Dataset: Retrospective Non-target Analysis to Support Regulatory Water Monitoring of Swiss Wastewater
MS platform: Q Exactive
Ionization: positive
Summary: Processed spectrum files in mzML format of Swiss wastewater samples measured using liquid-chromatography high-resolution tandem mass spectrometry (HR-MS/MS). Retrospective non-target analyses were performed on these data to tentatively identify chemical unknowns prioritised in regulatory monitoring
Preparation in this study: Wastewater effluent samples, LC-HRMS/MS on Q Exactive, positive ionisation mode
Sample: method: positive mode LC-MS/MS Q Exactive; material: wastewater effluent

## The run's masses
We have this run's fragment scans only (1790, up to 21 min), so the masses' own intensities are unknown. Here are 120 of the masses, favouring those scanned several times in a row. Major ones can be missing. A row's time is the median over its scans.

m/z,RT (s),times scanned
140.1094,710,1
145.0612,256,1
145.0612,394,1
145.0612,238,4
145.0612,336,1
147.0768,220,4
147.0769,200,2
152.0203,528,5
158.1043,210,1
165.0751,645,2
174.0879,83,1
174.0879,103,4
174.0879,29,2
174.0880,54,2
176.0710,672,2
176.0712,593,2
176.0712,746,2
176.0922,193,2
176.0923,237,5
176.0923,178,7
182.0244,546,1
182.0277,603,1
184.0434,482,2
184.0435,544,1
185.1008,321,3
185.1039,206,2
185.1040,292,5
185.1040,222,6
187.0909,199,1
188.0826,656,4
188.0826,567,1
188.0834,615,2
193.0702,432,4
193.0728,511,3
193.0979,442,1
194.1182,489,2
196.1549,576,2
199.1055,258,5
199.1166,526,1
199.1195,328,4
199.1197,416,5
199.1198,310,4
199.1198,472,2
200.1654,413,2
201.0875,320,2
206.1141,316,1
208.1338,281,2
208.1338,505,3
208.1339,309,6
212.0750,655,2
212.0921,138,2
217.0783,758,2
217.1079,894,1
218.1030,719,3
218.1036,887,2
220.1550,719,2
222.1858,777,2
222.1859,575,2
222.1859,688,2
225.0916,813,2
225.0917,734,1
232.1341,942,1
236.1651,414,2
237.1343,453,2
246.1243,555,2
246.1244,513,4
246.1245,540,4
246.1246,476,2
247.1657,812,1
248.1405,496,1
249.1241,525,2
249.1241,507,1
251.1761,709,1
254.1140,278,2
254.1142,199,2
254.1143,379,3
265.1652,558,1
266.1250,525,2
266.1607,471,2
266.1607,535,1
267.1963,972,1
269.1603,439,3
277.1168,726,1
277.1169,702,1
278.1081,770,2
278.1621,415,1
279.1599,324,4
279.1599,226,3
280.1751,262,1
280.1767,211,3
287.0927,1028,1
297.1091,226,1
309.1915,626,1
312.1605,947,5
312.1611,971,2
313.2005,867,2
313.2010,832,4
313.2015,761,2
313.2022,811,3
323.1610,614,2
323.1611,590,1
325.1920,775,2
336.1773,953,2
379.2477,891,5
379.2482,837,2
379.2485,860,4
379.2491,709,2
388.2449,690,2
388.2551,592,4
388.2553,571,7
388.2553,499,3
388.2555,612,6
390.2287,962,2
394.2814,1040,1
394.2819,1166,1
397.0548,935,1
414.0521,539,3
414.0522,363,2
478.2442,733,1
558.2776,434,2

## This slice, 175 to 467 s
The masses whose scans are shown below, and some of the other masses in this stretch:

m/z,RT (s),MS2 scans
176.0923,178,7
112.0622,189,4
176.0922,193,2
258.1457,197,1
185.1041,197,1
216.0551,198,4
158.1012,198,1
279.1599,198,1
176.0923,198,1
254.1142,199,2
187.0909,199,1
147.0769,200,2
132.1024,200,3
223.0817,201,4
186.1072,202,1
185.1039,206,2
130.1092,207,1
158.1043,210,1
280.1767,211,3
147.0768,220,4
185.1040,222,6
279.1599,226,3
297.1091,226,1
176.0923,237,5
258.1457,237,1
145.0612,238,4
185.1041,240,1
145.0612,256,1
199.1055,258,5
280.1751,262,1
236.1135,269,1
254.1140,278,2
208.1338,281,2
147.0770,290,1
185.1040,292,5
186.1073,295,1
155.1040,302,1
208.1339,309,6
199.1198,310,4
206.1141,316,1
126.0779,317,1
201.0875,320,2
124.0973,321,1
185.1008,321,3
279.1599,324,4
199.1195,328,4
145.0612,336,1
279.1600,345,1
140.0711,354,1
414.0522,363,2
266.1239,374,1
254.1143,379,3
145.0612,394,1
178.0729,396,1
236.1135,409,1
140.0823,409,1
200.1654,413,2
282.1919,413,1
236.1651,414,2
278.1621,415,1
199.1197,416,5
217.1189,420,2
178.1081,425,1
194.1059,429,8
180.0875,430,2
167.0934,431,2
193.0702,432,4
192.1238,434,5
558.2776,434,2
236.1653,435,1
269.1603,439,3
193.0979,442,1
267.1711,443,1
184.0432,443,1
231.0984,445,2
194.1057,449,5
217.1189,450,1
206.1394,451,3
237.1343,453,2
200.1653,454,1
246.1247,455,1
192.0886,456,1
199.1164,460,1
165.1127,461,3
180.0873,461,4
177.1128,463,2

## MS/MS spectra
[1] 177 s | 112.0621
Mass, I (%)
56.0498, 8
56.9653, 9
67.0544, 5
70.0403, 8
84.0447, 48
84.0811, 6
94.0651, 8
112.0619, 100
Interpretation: Composition C3H6N5+; not identified further.

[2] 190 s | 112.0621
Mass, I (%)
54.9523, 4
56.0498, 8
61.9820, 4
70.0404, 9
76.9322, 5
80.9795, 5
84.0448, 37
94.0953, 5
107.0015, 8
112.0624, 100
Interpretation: Composition C3H6N5+; not identified further.

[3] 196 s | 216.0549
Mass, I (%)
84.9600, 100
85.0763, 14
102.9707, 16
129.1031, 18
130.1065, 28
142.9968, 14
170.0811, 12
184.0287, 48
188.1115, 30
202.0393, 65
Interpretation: Neutral losses: CH4O to 184.0287. Low-mass fragments fit 85.0763 C4H9N2+.

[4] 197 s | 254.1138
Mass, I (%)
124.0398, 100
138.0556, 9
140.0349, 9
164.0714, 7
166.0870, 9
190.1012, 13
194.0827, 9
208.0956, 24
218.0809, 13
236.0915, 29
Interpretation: Low-mass fragments fit 166.0870 C9H12NO2+, 140.0349 C6H6NO3+, 138.0556 C7H8NO2+, 124.0398 C6H6NO2+.

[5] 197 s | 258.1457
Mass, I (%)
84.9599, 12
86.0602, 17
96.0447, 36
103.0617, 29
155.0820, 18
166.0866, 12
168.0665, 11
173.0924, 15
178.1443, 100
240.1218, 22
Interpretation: Reads as inorganic or metal-containing ion. This scan alone may not settle the call.

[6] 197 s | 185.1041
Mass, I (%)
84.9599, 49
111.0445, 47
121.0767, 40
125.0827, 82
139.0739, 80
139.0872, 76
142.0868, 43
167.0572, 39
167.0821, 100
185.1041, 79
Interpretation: Ion formula probably C7H13N4O2+.

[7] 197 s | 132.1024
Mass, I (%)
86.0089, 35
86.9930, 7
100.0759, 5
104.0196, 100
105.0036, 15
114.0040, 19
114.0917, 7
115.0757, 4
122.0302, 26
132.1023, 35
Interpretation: Composition C6H14NO2+; not identified further. Much of the strong signal is not assigned to this ion.

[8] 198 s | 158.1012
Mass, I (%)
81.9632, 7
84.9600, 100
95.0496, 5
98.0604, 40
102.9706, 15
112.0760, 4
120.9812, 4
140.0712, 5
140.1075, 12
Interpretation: No annotation.

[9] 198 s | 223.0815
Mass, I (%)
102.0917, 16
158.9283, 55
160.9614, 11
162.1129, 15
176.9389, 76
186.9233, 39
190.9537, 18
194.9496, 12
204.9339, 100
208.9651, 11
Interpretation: Reads as inorganic or metal-containing ion.

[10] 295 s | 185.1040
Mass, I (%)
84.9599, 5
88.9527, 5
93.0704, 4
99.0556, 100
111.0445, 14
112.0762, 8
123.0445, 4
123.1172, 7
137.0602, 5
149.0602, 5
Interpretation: Composition C7H13N4O2+; not identified further.
Annotated peaks: 112.0762 C6H10NO+ loss of CH3N3O | 99.0556 C4H7N2O+ loss of C3H6N2O

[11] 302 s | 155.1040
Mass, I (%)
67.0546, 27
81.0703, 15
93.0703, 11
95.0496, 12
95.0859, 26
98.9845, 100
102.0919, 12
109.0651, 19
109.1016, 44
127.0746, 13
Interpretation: Low-mass fragments fit 109.0651 C7H9O+, 102.0919 C5H12NO+, 95.0496 C6H7O+, 81.0703 C6H9+.

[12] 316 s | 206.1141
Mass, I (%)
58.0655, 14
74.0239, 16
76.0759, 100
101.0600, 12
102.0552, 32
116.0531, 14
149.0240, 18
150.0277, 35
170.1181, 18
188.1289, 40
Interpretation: Low-mass fragments fit 170.1181 C9H16NO2+, 102.0552 C4H8NO2+, 101.0600 C5H9O2+, 76.0759 C3H10NO+, 74.0239 C2H4NO2+, 58.0655 C3H8N+.

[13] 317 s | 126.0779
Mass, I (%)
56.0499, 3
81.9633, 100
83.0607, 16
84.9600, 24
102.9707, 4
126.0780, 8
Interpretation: Ion formula probably C4H8N5+. This scan alone may not settle the call. Much of the strong signal is not assigned to this ion.

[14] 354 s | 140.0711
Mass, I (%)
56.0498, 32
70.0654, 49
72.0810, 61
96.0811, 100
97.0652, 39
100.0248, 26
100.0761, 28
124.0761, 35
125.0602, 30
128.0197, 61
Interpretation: Composition C7H10NO2+; not identified further.
Annotated peaks: 97.0652 C6H9O+ loss of HNCO | 96.0811 C6H10N+ loss of CO2 | 70.0654 C4H8N+ loss of C3H2O2 | 56.0498 C3H6N+ loss of C4H4O2

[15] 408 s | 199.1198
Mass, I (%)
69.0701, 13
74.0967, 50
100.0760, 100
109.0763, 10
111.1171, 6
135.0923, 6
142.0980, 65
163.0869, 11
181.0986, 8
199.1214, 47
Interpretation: Ion C8H15N4O2+, likely [M+H]+ of C8H14N4O2; structure open.
Annotated peaks: 199.1214 C8H15N4O2+ (precursor) | 142.0980 C6H12N3O+ loss of C2H3NO | 109.0763 C6H9N2+ loss of C2H6N2O2 | 100.0760 C5H10NO+ loss of C3H5N3O | 74.0967 C4H12N+ loss of C4H3N3O2 | 69.0701 C5H9+ loss of C3H6N4O2
Possible structures for C8H14N4O2 [M+H]+ (probability): Mebicar, CN1C(=O)N(C)C2C1N(C)C(=O)N2C (0.06) | CCN(CC)C(=O)Nc1nonc1C (in silico) (0.04) | something else (0.90)

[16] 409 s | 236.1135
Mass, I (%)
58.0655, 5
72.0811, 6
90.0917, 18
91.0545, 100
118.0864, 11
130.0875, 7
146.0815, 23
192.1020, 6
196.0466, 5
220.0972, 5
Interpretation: Ion formula probably C9H18NO6+.
Annotated peaks: 146.0815 C6H12NO3+ loss of C3H6O3 | 130.0875 C6H12NO2+ loss of C3H6O4 | 118.0864 C5H12NO2+ loss of C4H6O4 | 91.0545 C7H7+ | 90.0917 C4H12NO+ loss of C5H6O5 | 72.0811 C4H10N+ loss of C5H8O6 | 58.0655 C3H8N+ loss of C6H10O6

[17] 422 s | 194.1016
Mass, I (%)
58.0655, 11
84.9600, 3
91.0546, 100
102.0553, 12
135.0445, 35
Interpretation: Low-mass fragments fit 102.0553 C4H8NO2+, 91.0546 C7H7+, 58.0655 C3H8N+.

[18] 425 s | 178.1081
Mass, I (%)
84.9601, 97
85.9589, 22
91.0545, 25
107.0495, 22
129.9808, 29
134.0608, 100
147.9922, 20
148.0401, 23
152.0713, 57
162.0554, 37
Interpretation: Unknown.

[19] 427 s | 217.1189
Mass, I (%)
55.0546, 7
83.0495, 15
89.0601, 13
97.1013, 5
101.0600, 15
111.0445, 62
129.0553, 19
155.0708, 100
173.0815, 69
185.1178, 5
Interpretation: Ion formula probably C9H17N2O4+. Another ion of the same compound would help confirm this.
Annotated peaks: 173.0815 C8H13O4+ loss of CH4N2 | 155.0708 C8H11O3+ loss of CH6N2O | 129.0553 C6H9O3+ loss of C3H8N2O | 111.0445 C6H7O2+ loss of C3H10N2O2 | 101.0600 C5H9O2+ loss of C4H8N2O2 | 97.1013 C7H13+ loss of C2H4N2O4 | 89.0601 C4H9O2+ loss of C5H8N2O2 | 83.0495 C5H7O+ loss of C4H10N2O3 | 55.0546 C4H7+ loss of C5H10N2O4

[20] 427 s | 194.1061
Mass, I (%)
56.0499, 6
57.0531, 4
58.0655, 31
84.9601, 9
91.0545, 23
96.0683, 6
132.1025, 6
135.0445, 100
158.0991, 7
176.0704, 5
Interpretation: Low-mass fragments fit 58.0655 C3H8N+, 56.0499 C3H6N+.

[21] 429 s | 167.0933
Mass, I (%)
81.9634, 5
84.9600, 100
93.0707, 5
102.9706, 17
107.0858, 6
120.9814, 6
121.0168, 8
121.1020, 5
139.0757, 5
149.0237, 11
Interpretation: Composition C7H11N4O+; not identified further. This scan alone may not settle the call. Much of the strong signal is not assigned to this ion.

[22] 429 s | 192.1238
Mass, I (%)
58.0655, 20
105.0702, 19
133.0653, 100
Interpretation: Ion formula probably C8H18NO4+. The call may need more than this one scan.

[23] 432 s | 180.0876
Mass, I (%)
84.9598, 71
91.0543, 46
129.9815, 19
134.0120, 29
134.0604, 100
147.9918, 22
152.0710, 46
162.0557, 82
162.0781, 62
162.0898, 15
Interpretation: Neutral losses: H2O to 162.0781. Low-mass fragments fit 162.0781 C7H8N5+.

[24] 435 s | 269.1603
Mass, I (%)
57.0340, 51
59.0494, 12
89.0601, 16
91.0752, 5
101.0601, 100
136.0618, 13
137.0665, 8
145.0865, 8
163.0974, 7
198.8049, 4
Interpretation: Ion C11H25O7+, likely [M+H]+ of C11H24O7; structure open.
Annotated peaks: 163.0974 C7H15O4+ loss of C4H10O3 | 145.0865 C7H13O3+ | 101.0601 C5H9O2+ | 91.0752 C4H11O2+ loss of C7H14O5 | 89.0601 C4H9O2+ loss of C7H16O5 | 59.0494 C3H7O+ | 57.0340 C3H5O+
Possible structures for C11H24O7 [M+H]+ (probability): 1,3-bis[2-(2-hydroxyethoxy)ethoxy]propan-2-ol, OCCOCCOCC(O)COCCOCCO (0.21) | 2-[2-[2,3-bis(2-hydroxyethoxy)propoxy]ethoxy]ethanol, OCCOCCOCC(COCCO)OCCO (0.09) | 2-[2-[1,3-bis(2-hydroxyethoxy)propan-2-yloxy]ethoxy]ethanol, OCCOCCOC(COCCO)COCCO (0.07) | OCCOCCOCC(CO)OCCOCCO (in silico) (0.03) | something else (0.60)

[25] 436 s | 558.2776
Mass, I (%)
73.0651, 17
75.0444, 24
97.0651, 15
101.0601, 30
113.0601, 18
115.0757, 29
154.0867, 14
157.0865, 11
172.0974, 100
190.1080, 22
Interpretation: Formula candidates: C23H44NO14+ 0.73. Top candidate: [M+NH4]+ of C23H40O14. Under C23H44NO14+: peaks explained: 190.1080 C8H16NO4+, 172.0974 C8H14NO3+, 157.0865 C8H13O3+, 154.0867 C8H12NO2+, 115.0757 C6H11O2+, 113.0601 C6H9O2+, 101.0601 C5H9O2+, 97.0651 C6H9O+, 75.0444 C3H7O2+, 73.0651 C4H9O+.

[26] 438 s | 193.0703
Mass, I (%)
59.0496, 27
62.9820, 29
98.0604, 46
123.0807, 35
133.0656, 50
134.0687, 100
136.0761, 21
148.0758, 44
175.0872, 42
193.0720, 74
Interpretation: Low-mass fragments fit 123.0807 C8H11O+, 98.0604 C5H8NO+, 59.0496 C3H7O+.

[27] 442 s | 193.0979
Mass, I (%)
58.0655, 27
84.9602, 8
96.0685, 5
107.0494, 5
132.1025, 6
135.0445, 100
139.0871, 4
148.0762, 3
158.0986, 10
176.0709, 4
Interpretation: Composition C10H13N2O2+; not identified further.
Annotated peaks: 135.0445 C8H7O2+ loss of C2H6N2 | 107.0494 C7H7O+ loss of C3H6N2O | 58.0655 C3H8N+ loss of C7H5NO2

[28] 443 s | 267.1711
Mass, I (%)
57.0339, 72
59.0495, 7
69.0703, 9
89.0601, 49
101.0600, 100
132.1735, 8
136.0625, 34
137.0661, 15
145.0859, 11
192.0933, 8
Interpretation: Low-mass fragments fit 101.0600 C5H9O2+, 89.0601 C4H9O2+, 69.0703 C5H9+, 59.0495 C3H7O+, 57.0339 C3H5O+.

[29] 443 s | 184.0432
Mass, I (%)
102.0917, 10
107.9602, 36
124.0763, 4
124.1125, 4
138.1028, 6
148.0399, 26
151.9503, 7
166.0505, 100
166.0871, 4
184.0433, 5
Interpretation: Not annotated.

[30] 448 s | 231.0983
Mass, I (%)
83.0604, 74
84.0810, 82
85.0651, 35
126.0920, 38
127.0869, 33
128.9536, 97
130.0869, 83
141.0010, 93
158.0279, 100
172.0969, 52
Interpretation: Composition C9H15N2O5+; not identified further. This scan alone may not settle the call.
Annotated peaks: 172.0969 C8H14NO3+ loss of CHNO2 | 130.0869 C6H12NO2+ loss of C3H3NO3 | 127.0869 C6H11N2O+ loss of C3H4O4 | 126.0920 C7H12NO+ loss of C2H3NO4 | 85.0651 C5H9O+ loss of C4H6N2O4 | 84.0810 C5H10N+ loss of C4H5NO5 | 83.0604 C4H7N2+ loss of C5H8O5

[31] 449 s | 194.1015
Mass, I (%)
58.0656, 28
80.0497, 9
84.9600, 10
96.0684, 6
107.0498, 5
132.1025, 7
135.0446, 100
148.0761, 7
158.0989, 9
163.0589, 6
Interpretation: Low-mass fragments fit 132.1025 C6H14NO2+, 80.0497 C5H6N+, 58.0656 C3H8N+.

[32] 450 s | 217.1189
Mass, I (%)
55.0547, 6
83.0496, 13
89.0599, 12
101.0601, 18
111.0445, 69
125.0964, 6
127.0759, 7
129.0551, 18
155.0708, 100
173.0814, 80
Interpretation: Low-mass fragments fit 173.0814 C8H13O4+, 155.0708 C8H11O3+, 129.0551 C6H9O3+, 127.0759 C7H11O2+, 125.0964 C8H13O+, 111.0445 C6H7O2+, 101.0601 C5H9O2+, 89.0599 C4H9O2+, 83.0496 C5H7O+, 55.0547 C4H7+.

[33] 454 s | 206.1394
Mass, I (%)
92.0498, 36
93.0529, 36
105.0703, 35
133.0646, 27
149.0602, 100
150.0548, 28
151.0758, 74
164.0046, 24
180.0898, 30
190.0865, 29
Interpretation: Ion formula probably C9H20NO4+. Much of the strong signal is not assigned to this ion.

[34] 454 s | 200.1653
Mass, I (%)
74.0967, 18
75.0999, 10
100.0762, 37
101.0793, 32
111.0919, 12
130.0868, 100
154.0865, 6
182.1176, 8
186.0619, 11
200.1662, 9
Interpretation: Composition C11H22NO2+; not identified further.
Annotated peaks: 200.1662 C11H22NO2+ (precursor) | 130.0868 C6H12NO2+ loss of C5H10 | 100.0762 C5H10NO+ loss of C6H12O | 74.0967 C4H12N+ loss of C7H10O2
Possible structures for C11H21NO2 [M+H]+ (probability): CCCC(C)NC1(C(=O)O)CCCC1 (0.15) | something else (0.85)

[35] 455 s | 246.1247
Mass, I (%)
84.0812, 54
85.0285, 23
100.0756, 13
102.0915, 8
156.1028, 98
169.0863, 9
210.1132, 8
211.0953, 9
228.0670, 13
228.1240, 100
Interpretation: Low-mass fragments fit 156.1028 C8H14NO2+, 102.0915 C5H12NO+, 100.0756 C5H10NO+, 85.0285 C4H5O2+, 84.0812 C5H10N+.

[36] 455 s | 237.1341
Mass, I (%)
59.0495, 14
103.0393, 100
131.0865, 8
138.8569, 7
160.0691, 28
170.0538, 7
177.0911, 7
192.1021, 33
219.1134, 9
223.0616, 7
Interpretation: Ion C10H21O6+, likely [M+H]+ of C10H20O6; structure open. This scan alone may not settle the call.
Annotated peaks: 103.0393 C4H7O3+ loss of C6H14O3 | 59.0495 C3H7O+ loss of C7H14O5

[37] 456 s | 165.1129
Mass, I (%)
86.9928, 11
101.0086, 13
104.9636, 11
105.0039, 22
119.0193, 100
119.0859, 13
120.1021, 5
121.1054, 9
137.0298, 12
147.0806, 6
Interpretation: Ion formula probably C7H17O4+. This scan alone may not settle the call. Much of the strong signal is not assigned to this ion.

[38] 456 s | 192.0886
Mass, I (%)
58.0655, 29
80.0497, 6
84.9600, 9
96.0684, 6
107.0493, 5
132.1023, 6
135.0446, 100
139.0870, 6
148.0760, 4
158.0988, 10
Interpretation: Low-mass fragments fit 139.0870 C7H11N2O+, 132.1023 C6H14NO2+, 58.0655 C3H8N+.

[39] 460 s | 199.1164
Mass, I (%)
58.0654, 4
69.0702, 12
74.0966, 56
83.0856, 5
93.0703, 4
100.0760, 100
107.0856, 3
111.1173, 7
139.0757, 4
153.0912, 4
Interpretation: Low-mass fragments fit 111.1173 C8H15+, 100.0760 C5H10NO+, 83.0856 C6H11+, 74.0966 C4H12N+, 69.0702 C5H9+.

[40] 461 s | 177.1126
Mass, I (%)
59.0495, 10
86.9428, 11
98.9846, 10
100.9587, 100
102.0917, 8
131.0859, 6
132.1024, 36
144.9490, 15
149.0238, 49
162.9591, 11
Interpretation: Composition C8H17O4+; not identified further. This scan alone may not settle the call. Much of the strong signal is not assigned to this ion.

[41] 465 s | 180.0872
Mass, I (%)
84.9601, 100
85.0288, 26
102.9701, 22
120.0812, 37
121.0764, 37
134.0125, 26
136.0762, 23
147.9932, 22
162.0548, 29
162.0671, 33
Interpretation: Ion formula probably C6H14NO5+. The call may need more than this one scan.

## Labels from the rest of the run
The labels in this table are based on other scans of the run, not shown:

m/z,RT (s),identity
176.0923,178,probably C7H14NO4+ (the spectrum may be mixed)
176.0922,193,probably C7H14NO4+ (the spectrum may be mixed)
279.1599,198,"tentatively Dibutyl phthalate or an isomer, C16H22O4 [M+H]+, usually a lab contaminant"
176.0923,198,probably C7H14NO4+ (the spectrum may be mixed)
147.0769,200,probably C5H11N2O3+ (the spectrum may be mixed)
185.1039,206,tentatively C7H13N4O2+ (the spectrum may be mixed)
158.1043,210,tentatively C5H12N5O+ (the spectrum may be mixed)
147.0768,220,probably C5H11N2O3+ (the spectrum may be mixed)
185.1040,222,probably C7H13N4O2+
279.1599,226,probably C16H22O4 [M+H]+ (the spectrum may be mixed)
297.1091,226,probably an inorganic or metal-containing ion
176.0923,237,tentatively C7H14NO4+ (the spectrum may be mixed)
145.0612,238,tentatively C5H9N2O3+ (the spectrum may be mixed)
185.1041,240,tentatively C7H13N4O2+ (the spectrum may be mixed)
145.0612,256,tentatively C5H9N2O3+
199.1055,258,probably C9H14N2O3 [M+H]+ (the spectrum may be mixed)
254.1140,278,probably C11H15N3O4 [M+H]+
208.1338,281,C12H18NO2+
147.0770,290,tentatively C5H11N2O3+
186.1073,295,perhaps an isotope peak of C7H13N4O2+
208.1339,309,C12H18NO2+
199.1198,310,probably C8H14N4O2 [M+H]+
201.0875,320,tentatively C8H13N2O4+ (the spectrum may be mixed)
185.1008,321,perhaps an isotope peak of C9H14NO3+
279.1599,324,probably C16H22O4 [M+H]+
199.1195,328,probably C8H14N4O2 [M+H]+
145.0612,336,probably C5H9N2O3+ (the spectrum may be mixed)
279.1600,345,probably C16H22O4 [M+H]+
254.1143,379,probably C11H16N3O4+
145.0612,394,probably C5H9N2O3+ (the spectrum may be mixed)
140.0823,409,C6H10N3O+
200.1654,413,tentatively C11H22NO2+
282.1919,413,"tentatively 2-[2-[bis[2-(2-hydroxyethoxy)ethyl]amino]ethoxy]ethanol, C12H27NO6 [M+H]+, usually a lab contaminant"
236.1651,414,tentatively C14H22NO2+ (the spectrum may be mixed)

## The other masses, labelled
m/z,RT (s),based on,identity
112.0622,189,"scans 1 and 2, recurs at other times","probably C3H6N5+ (perhaps background, or a peak's tail)"
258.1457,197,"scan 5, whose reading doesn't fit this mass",unassigned
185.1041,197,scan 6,tentatively C7H13N4O2+
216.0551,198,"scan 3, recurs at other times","unassigned (perhaps background, or a peak's tail)"
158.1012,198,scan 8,unassigned
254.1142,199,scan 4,unassigned
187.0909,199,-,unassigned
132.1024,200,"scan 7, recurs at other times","probably C6H14NO2+ (the spectrum may be mixed) (perhaps background, or a peak's tail)"
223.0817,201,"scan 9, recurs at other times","probably an inorganic or metal-containing ion (perhaps background, or a peak's tail)"
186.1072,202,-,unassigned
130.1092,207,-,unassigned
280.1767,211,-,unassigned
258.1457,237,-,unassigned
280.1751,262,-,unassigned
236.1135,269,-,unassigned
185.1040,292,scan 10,C7H13N4O2+
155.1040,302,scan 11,unassigned
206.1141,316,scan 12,unassigned
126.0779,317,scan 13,tentatively C4H8N5+ (the spectrum may be mixed)
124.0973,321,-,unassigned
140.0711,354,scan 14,C7H10NO2+
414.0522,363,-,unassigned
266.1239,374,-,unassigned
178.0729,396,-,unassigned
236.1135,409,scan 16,tentatively C9H18NO6+
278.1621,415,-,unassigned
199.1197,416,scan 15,probably C8H14N4O2 [M+H]+
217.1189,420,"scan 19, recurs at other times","tentatively C9H17N2O4+ (perhaps background, or a peak's tail)"
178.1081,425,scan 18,unassigned
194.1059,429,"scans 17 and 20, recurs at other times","unassigned (perhaps background, or a peak's tail)"
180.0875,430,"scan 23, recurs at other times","unassigned (perhaps background, or a peak's tail)"
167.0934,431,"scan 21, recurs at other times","probably C7H11N4O+ (the spectrum may be mixed) (perhaps background, or a peak's tail)"
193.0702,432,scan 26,unassigned
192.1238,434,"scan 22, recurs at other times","tentatively C8H18NO4+ (perhaps background, or a peak's tail)"
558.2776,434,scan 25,unassigned
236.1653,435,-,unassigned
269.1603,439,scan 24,probably C11H24O7 [M+H]+
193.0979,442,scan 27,C10H13N2O2+
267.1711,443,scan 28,unassigned
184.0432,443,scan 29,unassigned
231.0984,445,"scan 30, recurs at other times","probably C9H15N2O5+ (perhaps background, or a peak's tail)"
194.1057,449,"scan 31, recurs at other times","unassigned (perhaps background, or a peak's tail)"
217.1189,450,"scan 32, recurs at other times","unassigned (perhaps background, or a peak's tail)"
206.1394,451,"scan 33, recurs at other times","tentatively C9H20NO4+ (the spectrum may be mixed) (perhaps background, or a peak's tail)"
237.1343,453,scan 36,probably C10H20O6 [M+H]+
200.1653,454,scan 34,C11H22NO2+
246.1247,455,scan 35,unassigned
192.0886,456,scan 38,unassigned
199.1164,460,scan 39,unassigned
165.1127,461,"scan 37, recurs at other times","tentatively C7H17O4+ (the spectrum may be mixed) (perhaps background, or a peak's tail)"
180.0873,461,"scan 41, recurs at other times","tentatively C6H14NO5+ (perhaps background, or a peak's tail)"
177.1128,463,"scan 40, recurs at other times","probably C8H17O4+ (the spectrum may be mixed) (perhaps background, or a peak's tail)"